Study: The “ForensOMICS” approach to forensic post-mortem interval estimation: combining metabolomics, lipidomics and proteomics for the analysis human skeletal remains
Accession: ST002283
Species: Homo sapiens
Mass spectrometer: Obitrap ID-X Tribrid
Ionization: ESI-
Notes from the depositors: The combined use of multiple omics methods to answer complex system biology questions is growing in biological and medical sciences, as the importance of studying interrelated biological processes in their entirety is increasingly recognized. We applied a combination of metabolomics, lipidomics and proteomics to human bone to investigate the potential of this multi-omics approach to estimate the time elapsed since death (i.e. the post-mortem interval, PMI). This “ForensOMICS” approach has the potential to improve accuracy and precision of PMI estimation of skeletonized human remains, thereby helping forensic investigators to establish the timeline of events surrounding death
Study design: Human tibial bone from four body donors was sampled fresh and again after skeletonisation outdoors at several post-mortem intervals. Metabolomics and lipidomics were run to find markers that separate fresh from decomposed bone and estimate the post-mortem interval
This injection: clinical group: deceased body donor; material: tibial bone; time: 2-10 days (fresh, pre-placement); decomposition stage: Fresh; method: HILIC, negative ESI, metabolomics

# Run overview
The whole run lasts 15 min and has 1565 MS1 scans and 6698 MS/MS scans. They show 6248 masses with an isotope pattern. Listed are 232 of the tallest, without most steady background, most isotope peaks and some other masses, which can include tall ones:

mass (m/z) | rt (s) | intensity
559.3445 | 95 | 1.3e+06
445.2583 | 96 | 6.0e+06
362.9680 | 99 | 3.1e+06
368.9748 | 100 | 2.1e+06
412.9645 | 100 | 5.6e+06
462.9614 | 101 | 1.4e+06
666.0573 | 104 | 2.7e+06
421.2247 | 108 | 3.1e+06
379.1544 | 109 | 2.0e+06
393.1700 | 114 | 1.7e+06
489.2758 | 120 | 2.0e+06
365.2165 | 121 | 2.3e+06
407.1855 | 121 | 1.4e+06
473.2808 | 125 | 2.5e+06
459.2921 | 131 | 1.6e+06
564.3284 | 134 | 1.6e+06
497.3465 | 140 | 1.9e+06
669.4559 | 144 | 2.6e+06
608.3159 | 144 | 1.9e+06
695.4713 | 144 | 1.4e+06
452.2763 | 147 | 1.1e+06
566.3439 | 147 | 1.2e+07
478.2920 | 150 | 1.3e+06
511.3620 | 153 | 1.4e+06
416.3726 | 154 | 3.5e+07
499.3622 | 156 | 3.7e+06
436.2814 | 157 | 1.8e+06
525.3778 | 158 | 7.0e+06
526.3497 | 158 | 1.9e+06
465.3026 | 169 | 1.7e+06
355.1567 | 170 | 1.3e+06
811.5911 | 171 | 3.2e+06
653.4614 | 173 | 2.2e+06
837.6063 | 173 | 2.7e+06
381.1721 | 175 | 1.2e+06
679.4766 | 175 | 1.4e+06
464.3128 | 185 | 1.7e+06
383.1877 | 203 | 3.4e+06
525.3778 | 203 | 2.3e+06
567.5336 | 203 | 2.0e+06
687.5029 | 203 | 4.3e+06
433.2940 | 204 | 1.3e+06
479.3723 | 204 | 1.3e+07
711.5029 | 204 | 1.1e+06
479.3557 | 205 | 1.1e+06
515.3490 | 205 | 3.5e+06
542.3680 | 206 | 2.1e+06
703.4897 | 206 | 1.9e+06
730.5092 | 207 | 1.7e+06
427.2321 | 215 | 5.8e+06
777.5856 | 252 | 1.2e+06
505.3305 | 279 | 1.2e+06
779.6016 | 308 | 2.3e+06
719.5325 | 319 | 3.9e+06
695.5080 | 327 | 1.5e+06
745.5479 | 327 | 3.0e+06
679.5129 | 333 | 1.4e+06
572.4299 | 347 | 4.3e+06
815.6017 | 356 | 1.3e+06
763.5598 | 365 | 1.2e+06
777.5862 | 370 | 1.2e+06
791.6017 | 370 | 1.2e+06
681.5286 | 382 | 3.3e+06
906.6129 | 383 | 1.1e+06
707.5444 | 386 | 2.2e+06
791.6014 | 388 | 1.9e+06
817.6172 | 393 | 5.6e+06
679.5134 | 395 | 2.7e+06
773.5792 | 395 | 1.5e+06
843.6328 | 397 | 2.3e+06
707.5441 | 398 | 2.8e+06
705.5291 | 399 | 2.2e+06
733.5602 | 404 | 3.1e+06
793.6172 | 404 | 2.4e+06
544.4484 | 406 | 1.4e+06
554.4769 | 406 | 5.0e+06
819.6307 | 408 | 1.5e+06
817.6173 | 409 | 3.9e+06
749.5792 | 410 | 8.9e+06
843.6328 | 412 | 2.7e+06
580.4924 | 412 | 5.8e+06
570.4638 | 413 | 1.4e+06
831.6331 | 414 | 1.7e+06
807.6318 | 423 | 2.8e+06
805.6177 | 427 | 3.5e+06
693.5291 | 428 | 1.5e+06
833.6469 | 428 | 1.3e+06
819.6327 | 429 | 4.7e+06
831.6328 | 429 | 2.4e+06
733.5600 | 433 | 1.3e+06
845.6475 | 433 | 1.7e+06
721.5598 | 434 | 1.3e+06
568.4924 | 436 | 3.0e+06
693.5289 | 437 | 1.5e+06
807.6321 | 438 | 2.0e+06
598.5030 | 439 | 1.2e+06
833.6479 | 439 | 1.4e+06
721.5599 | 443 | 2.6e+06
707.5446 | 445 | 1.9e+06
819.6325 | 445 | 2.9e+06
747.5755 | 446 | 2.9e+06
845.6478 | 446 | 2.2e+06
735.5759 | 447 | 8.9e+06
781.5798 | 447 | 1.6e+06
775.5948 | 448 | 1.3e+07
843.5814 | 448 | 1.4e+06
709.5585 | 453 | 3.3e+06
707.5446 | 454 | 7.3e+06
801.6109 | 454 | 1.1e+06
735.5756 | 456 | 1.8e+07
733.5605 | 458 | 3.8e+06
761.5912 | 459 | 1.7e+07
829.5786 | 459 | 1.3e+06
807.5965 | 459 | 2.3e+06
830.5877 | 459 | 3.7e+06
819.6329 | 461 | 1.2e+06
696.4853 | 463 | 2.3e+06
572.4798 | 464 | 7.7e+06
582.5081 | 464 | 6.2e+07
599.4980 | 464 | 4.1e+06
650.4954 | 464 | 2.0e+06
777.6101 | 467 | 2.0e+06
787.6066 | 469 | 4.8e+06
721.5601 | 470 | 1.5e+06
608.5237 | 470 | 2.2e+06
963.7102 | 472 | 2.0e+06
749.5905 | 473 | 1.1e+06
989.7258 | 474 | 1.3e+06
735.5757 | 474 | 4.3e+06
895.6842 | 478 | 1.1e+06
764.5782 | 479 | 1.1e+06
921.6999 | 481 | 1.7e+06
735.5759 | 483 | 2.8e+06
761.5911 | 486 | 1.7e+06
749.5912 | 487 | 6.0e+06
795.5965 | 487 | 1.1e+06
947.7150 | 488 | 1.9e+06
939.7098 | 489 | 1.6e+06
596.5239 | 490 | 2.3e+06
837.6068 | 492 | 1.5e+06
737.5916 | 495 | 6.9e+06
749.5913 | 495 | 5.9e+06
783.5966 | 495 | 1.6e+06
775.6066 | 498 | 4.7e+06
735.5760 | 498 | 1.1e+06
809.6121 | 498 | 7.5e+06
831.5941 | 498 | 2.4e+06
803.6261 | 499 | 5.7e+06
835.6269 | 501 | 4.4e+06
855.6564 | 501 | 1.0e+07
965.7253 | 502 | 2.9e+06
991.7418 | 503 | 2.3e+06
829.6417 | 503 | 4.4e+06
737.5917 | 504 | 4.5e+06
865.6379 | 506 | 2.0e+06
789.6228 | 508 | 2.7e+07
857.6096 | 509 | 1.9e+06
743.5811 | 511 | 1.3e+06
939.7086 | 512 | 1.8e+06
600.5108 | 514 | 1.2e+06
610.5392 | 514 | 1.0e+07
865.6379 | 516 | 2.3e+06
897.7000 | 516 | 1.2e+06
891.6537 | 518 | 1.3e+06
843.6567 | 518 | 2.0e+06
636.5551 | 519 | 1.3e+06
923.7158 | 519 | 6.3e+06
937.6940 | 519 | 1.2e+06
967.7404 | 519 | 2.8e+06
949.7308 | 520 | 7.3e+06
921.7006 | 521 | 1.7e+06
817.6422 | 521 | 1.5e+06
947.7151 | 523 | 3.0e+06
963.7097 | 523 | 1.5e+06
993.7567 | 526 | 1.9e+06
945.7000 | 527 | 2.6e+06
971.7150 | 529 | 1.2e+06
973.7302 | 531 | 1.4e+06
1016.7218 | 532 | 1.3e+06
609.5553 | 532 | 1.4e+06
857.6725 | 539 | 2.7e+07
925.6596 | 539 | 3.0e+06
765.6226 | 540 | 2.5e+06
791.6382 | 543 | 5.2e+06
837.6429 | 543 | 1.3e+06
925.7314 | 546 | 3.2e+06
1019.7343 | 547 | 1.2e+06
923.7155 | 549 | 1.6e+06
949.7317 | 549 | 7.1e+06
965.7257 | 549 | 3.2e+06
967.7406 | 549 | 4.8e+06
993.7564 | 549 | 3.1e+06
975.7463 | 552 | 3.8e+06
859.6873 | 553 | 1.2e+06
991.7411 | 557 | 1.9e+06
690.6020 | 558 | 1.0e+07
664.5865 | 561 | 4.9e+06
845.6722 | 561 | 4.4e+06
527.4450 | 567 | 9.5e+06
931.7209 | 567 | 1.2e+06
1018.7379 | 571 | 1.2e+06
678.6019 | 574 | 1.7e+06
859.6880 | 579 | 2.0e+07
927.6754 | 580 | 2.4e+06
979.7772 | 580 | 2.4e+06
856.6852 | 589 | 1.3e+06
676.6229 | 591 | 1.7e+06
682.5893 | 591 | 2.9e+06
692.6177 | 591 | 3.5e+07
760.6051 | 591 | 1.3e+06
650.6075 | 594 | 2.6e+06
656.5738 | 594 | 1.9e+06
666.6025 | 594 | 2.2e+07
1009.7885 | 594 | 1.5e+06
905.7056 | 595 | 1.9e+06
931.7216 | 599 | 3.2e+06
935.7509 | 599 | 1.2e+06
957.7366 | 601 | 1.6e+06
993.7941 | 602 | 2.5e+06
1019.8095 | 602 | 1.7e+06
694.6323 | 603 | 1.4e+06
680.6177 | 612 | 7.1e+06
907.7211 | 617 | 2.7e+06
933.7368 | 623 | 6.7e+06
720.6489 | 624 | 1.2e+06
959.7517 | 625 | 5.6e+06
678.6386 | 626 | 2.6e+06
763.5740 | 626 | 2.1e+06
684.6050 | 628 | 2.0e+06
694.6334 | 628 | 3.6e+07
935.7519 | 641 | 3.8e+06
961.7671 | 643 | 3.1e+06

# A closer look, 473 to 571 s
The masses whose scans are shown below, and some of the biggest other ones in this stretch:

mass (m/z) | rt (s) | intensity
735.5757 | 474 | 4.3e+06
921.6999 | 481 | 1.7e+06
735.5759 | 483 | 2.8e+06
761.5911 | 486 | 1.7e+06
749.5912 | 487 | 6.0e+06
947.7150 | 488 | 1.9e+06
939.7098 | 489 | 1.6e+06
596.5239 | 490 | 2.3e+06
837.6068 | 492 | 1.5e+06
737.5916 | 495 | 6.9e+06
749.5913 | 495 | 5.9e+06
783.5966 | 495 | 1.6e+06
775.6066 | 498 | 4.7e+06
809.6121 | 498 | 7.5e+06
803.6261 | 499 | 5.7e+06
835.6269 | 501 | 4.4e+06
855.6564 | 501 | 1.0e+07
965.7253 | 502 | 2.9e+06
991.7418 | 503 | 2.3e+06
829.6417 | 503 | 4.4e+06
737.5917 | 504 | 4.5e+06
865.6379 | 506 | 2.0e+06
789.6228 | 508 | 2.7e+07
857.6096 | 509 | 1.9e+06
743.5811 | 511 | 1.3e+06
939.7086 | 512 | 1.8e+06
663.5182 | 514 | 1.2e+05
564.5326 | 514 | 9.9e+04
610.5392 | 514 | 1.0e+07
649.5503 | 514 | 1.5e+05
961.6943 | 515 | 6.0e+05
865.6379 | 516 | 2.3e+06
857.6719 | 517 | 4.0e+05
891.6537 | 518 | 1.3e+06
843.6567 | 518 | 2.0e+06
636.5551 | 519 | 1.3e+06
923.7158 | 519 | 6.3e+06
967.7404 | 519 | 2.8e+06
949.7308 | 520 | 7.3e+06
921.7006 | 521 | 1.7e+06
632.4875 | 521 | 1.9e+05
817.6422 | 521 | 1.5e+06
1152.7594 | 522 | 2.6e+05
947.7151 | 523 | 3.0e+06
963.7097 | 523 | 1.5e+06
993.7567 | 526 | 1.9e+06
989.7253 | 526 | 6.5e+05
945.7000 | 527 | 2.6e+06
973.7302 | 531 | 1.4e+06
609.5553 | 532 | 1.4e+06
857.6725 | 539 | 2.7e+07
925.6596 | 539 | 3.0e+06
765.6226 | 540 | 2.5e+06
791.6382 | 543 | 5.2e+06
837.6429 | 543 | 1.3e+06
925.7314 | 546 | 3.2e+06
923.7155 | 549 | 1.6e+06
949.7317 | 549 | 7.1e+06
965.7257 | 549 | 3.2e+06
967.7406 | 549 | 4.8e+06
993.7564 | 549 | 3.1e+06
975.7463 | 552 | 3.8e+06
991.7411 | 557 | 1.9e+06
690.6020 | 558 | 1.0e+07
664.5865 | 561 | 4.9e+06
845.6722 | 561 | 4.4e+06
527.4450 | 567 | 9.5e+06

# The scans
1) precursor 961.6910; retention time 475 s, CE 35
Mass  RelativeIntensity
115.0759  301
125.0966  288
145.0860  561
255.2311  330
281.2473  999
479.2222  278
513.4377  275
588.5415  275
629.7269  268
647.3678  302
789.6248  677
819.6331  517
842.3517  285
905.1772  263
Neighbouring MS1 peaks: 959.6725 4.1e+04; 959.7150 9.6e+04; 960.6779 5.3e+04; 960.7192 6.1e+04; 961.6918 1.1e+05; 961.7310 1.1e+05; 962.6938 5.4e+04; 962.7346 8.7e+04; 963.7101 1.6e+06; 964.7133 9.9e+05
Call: No confident match or formula. The spectrum may be mixed.

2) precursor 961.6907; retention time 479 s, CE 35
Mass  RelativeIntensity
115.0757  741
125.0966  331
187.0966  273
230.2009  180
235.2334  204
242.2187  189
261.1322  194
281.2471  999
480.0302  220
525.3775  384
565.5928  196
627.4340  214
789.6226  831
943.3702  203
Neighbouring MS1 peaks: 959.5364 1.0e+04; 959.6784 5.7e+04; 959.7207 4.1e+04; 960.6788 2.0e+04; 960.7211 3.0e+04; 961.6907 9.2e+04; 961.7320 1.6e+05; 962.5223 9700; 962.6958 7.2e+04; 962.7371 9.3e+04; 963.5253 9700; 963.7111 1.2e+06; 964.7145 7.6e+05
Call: No confident match or formula. The spectrum may be mixed.

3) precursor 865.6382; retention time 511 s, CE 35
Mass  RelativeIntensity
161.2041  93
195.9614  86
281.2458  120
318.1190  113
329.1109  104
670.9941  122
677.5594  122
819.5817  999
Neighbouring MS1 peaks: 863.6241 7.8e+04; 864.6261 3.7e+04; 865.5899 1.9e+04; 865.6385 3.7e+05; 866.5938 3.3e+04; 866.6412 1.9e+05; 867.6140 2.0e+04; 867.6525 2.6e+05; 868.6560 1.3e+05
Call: Ion formula C47H91N2NaO8P-; adduct and structure open. This ion alone may not settle the call. Confidence 0.91.
Peaks: 195.9614 CH4NNaO7P-; 819.5817 C46H85NaO8P- (loss of CH6N2)

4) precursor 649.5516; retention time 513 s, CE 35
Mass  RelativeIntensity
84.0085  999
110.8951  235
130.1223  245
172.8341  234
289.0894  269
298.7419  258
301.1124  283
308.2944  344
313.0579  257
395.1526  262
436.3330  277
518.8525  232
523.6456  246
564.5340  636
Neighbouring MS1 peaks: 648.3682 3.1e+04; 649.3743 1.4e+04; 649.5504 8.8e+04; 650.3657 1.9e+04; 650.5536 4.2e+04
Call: Ranked ion formulas (unconfirmed): C39H73N2O5- 0.09.

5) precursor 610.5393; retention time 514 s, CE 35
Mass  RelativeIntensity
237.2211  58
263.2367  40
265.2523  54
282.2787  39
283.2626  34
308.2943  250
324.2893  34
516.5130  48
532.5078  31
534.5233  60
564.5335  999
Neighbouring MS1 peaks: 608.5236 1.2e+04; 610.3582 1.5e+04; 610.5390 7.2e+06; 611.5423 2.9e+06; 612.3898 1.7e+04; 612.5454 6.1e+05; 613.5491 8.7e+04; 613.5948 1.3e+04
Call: Ion formula C37H72NO5-; adduct and structure open. Confidence 1.00. Likely class: Sphingolipids.
Peaks: 237.2211 C16H29O-; 265.2523 C18H33O-; 308.2943 C20H38NO-; 516.5130 C35H66NO- (loss of C2H6O4); 534.5233 C35H68NO2- (loss of C2H4O3); 564.5335 C36H70NO3- (loss of CH2O2)

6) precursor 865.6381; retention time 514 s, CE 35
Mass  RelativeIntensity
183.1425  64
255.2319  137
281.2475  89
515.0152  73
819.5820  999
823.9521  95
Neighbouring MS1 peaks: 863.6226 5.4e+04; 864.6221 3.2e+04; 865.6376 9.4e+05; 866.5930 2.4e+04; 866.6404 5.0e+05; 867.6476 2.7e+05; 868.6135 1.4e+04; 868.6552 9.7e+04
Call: Ion formula C47H91N2NaO8P-; adduct and structure open. This ion alone may not settle the call. Confidence 0.93.
Peaks: 255.2319 C16H31O2-; 281.2475 C18H33O2-; 819.5820 C46H85NaO8P- (loss of CH6N2)

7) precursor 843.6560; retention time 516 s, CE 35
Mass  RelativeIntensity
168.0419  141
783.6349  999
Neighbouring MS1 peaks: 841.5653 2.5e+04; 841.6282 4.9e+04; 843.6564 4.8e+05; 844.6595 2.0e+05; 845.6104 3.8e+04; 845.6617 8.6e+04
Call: Lipid SM 41:2;O2 (C46H91N2O6P, [M+HCOO]-); chains and positions are not fixed. Confidence 0.98.
Peaks: 168.0419 C4H11NO4P-; 783.6349 C45H88N2O6P- (loss of C2H4O2)

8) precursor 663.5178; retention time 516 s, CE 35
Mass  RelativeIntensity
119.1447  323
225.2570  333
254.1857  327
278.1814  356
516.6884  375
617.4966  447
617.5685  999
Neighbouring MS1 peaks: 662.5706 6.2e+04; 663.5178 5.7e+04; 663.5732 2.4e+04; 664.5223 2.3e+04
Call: Tentative composition C38H70F3O5-. This ion alone may not settle the call. Some main peaks are unassigned, so the spectrum may be mixed.

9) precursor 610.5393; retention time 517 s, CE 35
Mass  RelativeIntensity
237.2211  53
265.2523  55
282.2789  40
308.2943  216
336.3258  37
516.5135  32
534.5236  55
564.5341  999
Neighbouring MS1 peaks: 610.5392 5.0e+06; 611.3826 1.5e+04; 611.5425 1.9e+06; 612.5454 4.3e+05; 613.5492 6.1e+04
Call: Ion formula C37H72NO5-; adduct and structure open. Confidence 1.00. Likely class: Sphingolipids.
Peaks: 237.2211 C16H29O-; 265.2523 C18H33O-; 282.2789 C18H36NO-; 308.2943 C20H38NO-; 534.5236 C35H68NO2- (loss of C2H4O3); 564.5341 C36H70NO3- (loss of CH2O2)

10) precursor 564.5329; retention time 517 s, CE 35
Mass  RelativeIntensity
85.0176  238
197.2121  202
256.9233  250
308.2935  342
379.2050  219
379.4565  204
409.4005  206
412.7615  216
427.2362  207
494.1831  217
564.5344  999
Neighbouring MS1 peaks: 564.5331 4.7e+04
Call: Appears at about the same time as scan 5, and the two masses fit one molecule, C36H71NO3, as [M+HCOO]- there and [M-H]- here. That would make the ion C36H70NO3-.

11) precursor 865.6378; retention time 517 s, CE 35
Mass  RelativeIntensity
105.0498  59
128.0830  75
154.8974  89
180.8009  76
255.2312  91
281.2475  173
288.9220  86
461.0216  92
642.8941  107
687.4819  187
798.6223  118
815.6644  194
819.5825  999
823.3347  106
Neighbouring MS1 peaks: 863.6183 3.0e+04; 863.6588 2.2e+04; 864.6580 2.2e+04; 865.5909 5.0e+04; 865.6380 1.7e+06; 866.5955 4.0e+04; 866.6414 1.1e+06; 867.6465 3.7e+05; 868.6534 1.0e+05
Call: Ion formula C47H91N2NaO8P-; adduct and structure open. This ion alone may not settle the call. Confidence 0.92.
Peaks: 255.2312 C16H31O2-; 281.2475 C18H33O2-; 687.4819 C37H70NO8P-•; 798.6223 C45H87N2O7P-•; 819.5825 C46H85NaO8P- (loss of CH6N2)

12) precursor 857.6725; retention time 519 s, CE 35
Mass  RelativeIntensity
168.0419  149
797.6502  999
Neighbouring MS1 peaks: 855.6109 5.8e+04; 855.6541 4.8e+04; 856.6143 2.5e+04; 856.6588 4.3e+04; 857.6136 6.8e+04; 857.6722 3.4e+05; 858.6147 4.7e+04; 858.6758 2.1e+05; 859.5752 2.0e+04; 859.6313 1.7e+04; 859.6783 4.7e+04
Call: Fragments are those of a sphingomyelin. Mass fits SM 42:2;O2, C47H93N2O6P, as [M+HCOO]-. Only the total of carbons and double bonds is known.
Peaks: 168.0419 C4H11NO4P-; 797.6502 C46H90N2O6P- (loss of C2H4O2)

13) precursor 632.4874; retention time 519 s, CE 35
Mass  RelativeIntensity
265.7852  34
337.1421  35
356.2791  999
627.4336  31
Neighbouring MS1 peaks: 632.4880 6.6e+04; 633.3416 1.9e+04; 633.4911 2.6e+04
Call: Best formula C38H67NO6 as [M-H]-; not identified further.
Peaks: 356.2791 C20H38NO4-

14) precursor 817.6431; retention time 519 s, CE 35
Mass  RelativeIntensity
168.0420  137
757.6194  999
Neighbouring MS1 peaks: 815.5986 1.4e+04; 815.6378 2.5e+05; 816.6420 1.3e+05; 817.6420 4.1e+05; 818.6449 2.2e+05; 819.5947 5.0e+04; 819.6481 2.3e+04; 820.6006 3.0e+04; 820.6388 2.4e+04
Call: Lipid SM 39:1;O2 (C44H89N2O6P, [M+HCOO]-); chains and positions are not fixed. Confidence 0.99.
Peaks: 168.0420 C4H11NO4P-; 757.6194 C43H86N2O6P- (loss of C2H4O2)

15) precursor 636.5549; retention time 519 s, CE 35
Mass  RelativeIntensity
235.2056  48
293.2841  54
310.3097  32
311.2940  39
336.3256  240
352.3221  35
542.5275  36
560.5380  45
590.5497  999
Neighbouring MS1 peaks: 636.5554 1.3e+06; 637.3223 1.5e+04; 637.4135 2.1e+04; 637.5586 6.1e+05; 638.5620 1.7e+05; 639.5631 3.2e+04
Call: Ion formula C39H74NO5-; adduct and structure open. Confidence 1.00. Likely class: Fatty Acyls.
Peaks: 235.2056 C16H27O-; 293.2841 C20H37O-; 336.3256 C22H42NO-; 560.5380 C37H70NO2- (loss of C2H4O3); 590.5497 C38H72NO3- (loss of CH2O2)

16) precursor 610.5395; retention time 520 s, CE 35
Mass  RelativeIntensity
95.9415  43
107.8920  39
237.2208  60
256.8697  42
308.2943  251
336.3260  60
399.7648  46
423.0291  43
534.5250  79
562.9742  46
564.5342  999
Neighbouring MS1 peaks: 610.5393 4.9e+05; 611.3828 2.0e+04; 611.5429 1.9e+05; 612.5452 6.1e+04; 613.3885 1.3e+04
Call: Ion formula C37H72NO5-; adduct and structure open. Confidence 1.00. Likely class: Sphingolipids.
Peaks: 237.2208 C16H29O-; 308.2943 C20H38NO-; 336.3260 C22H42NO-; 564.5342 C36H70NO3- (loss of CH2O2)

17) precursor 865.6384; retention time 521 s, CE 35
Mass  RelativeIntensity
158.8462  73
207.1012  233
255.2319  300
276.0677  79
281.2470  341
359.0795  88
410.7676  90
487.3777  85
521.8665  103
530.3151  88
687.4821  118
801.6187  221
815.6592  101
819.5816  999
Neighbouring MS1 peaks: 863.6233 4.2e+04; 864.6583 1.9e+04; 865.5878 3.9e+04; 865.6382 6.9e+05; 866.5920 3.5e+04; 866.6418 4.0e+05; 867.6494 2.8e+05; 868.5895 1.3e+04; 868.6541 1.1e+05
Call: Ion formula C47H91N2NaO8P-; adduct and structure open. This ion alone may not settle the call. Confidence 0.96.
Peaks: 255.2319 C16H31O2-; 281.2470 C18H33O2-; 687.4821 C37H70NO8P-•; 819.5816 C46H85NaO8P- (loss of CH6N2)

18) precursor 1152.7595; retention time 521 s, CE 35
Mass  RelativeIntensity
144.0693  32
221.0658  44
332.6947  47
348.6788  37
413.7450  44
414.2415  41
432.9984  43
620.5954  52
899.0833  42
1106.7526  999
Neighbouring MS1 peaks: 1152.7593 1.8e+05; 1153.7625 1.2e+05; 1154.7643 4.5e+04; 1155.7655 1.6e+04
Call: Ion formula C59H110NO20-; adduct and structure open. Confidence 0.98. Likely class: Sphingolipids.
Peaks: 221.0658 C8H13O7-; 414.2415 C28H32NO2-; 1106.7526 C58H108NO18- (loss of CH2O2)

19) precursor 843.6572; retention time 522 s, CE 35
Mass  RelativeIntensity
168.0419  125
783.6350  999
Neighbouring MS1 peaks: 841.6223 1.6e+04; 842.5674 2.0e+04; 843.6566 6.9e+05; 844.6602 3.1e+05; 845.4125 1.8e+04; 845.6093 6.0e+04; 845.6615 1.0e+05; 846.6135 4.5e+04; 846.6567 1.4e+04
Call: Lipid SM 41:2;O2 (C46H91N2O6P, [M+HCOO]-); chains and positions are not fixed. Confidence 0.98.
Peaks: 168.0419 C4H11NO4P-; 783.6350 C45H88N2O6P- (loss of C2H4O2)

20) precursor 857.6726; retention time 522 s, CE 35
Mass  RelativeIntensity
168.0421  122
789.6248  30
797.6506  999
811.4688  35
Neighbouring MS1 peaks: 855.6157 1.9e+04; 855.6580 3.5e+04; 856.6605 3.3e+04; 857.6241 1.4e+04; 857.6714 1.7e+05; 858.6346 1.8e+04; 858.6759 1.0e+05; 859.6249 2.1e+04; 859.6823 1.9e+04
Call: [M+HCOO]- of SM 42:2;O2, C47H93N2O6P (rule-based lipid annotation). Only the total of carbons and double bonds is known.
Peaks: 168.0421 C4H11NO4P-; 797.6506 C46H90N2O6P- (loss of C2H4O2)

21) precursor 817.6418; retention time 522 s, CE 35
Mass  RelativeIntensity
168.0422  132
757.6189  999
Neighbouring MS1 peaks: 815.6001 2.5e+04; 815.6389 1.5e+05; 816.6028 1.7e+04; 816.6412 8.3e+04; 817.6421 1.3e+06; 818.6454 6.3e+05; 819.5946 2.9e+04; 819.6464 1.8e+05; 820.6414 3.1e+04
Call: Lipid SM 39:1;O2 (C44H89N2O6P, [M+HCOO]-); chains and positions are not fixed. Confidence 0.99.
Peaks: 168.0422 C4H11NO4P-; 757.6189 C43H86N2O6P- (loss of C2H4O2)

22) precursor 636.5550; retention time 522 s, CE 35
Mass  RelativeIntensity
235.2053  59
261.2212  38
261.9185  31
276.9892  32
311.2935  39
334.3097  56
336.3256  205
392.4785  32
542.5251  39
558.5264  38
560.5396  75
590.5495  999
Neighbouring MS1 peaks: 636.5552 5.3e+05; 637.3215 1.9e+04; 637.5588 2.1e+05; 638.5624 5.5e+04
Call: Ion formula C39H74NO5-; adduct and structure open. Confidence 1.00. Likely class: Fatty Acyls.
Peaks: 235.2053 C16H27O-; 334.3097 C22H40NO-; 336.3256 C22H42NO-; 560.5396 C37H70NO2- (loss of C2H4O3); 590.5495 C38H72NO3- (loss of CH2O2)

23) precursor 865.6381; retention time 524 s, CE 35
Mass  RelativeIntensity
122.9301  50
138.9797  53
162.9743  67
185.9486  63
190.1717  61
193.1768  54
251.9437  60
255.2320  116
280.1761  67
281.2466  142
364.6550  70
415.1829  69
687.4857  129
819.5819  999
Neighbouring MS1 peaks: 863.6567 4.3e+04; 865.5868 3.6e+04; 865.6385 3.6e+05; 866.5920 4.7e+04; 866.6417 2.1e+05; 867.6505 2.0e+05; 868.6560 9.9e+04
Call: Ion formula C47H91N2NaO8P-; adduct and structure open. This ion alone may not settle the call. Confidence 0.96.
Peaks: 138.9797 C2H4O5P-; 255.2320 C16H31O2-; 281.2466 C18H33O2-; 819.5819 C46H85NaO8P- (loss of CH6N2)

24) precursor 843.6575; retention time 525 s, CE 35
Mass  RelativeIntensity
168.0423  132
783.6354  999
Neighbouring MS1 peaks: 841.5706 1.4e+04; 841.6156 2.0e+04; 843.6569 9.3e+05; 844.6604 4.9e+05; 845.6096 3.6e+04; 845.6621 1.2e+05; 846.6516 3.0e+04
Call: Lipid SM 41:2;O2 (C46H91N2O6P, [M+HCOO]-); chains and positions are not fixed. Confidence 0.99.
Peaks: 168.0423 C4H11NO4P-; 783.6354 C45H88N2O6P- (loss of C2H4O2)

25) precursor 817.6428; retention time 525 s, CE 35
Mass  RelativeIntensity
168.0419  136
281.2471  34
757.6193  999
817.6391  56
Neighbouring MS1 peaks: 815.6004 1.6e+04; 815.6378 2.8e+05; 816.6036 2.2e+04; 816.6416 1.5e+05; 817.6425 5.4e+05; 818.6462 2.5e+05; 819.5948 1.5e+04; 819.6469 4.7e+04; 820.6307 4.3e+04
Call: [M+HCOO]- of SM 39:1;O2, C44H89N2O6P (rule-based lipid annotation). Only the total of carbons and double bonds is known.
Peaks: 168.0419 C4H11NO4P-; 757.6193 C43H86N2O6P- (loss of C2H4O2); 817.6391 precursor

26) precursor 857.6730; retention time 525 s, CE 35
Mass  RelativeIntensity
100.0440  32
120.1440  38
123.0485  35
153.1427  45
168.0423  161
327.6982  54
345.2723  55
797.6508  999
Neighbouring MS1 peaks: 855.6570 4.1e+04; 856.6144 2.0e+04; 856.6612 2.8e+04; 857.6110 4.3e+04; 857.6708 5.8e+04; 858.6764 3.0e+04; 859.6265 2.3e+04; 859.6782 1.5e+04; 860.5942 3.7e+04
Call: sphingomyelin; SM 42:2;O2; C47H93N2O6P; [M+HCOO]-. Only the total of carbons and double bonds is known.
Peaks: 168.0423 C4H11NO4P-; 797.6508 C46H90N2O6P- (loss of C2H4O2)

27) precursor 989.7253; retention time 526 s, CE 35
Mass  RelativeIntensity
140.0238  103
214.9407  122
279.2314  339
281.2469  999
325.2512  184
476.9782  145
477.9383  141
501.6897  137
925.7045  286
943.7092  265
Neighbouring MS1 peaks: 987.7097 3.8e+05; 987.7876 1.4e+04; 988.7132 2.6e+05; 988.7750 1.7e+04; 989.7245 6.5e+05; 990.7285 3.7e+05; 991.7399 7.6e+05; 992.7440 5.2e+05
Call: Tentative composition C58H101O12-. This ion alone may not settle the call. Confidence 0.56.
Peaks: 279.2314 C18H31O2-; 281.2469 C18H33O2-; 325.2512 C23H33O-

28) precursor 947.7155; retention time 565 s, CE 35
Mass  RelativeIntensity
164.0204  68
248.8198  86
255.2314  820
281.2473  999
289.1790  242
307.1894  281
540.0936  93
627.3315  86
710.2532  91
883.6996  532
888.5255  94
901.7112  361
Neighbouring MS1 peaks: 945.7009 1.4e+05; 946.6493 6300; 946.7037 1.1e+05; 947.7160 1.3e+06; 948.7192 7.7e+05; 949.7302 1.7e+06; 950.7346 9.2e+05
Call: Ion formula C56H99O11-; adduct and structure open. Confidence 0.91.
Peaks: 255.2314 C16H31O2-; 281.2473 C18H33O2-; 289.1790 C18H25O3-; 307.1894 C18H27O4-; 883.6996 C55H95O8- (loss of CH2O2 + H2O); 901.7112 C55H97O9- (loss of CH2O2)

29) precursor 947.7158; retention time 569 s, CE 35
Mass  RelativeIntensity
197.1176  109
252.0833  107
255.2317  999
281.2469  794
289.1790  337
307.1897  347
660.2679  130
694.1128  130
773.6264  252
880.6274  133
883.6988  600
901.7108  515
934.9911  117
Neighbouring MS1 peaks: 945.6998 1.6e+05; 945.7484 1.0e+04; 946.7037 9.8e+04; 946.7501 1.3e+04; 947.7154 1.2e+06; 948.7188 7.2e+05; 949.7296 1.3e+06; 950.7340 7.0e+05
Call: Ion formula C56H99O11-; adduct and structure open. Confidence 0.91.
Peaks: 197.1176 C11H17O3-; 255.2317 C16H31O2-; 281.2469 C18H33O2-; 289.1790 C18H25O3-; 307.1897 C18H27O4-; 773.6264 C48H85O7-; 883.6988 C55H95O8- (loss of CH2O2 + H2O); 901.7108 C55H97O9- (loss of CH2O2)

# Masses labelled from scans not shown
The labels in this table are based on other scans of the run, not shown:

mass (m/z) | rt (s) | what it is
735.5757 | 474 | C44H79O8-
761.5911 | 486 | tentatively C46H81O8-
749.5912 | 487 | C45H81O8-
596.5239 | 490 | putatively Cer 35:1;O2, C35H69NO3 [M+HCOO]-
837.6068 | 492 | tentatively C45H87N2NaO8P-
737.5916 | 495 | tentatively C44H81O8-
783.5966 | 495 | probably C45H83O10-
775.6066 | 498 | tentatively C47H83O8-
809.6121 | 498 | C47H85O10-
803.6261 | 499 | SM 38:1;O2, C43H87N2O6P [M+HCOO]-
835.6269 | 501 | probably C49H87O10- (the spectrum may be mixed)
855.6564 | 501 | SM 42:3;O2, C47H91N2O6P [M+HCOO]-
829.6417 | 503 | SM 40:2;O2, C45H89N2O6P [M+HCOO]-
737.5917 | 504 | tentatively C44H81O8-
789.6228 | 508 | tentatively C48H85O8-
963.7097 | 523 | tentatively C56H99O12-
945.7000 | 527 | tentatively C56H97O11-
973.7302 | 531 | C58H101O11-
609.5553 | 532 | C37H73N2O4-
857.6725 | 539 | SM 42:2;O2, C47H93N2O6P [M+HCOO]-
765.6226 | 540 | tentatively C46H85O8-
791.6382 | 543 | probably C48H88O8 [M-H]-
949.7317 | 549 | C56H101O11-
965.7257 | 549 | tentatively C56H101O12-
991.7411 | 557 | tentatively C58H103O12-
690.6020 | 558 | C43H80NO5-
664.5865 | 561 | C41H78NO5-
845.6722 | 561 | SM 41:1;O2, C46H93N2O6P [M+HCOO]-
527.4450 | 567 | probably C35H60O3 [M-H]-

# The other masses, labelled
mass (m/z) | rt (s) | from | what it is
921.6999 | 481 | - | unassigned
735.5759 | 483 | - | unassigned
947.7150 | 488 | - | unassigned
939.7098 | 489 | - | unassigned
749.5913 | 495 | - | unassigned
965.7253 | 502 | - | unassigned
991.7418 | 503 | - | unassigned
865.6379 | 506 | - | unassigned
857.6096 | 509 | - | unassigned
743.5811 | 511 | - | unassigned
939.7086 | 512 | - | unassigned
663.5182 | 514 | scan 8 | tentatively C38H70F3O5- (the spectrum may be mixed)
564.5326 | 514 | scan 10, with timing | C36H70NO3-, probably an in-source fragment of the molecule that gives 610.5392 (C37H72NO5-)
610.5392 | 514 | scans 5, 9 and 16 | C37H72NO5-
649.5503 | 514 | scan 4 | unassigned
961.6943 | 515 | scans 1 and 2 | unassigned
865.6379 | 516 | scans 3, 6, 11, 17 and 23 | probably C47H91N2NaO8P-
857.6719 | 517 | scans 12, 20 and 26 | SM 42:2;O2, C47H93N2O6P [M+HCOO]-
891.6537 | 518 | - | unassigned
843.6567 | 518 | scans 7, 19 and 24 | SM 41:2;O2, C46H91N2O6P [M+HCOO]-
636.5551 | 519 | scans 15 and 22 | C39H74NO5-
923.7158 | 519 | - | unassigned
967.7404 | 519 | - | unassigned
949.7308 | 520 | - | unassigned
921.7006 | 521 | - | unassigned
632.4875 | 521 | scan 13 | probably C38H67NO6 [M-H]-
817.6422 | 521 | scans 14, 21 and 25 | SM 39:1;O2, C44H89N2O6P [M+HCOO]-
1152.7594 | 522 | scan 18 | C59H110NO20-
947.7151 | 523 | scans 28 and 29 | C56H99O11-
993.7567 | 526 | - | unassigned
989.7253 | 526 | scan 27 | tentatively C58H101O12-
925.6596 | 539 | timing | probably [M+HCOO+HCOONa]- of the molecule that gives 857.6725 (SM 42:2;O2)
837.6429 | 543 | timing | probably [M+HCOO]- of the molecule that gives 791.6382 (C48H88O8)
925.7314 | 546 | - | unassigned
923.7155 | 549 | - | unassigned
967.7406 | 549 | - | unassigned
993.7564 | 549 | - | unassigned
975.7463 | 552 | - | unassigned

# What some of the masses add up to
- At 539 s, 2 masses probably come from one molecule, SM 42:2;O2 (C47H93N2O6P): 857.6725 [M+HCOO]- and 925.6596 [M+HCOO+HCOONa]-.
- At 543 s, 2 masses probably come from one molecule, C48H88O8: 791.6382 [M-H]- and 837.6429 [M+HCOO]-.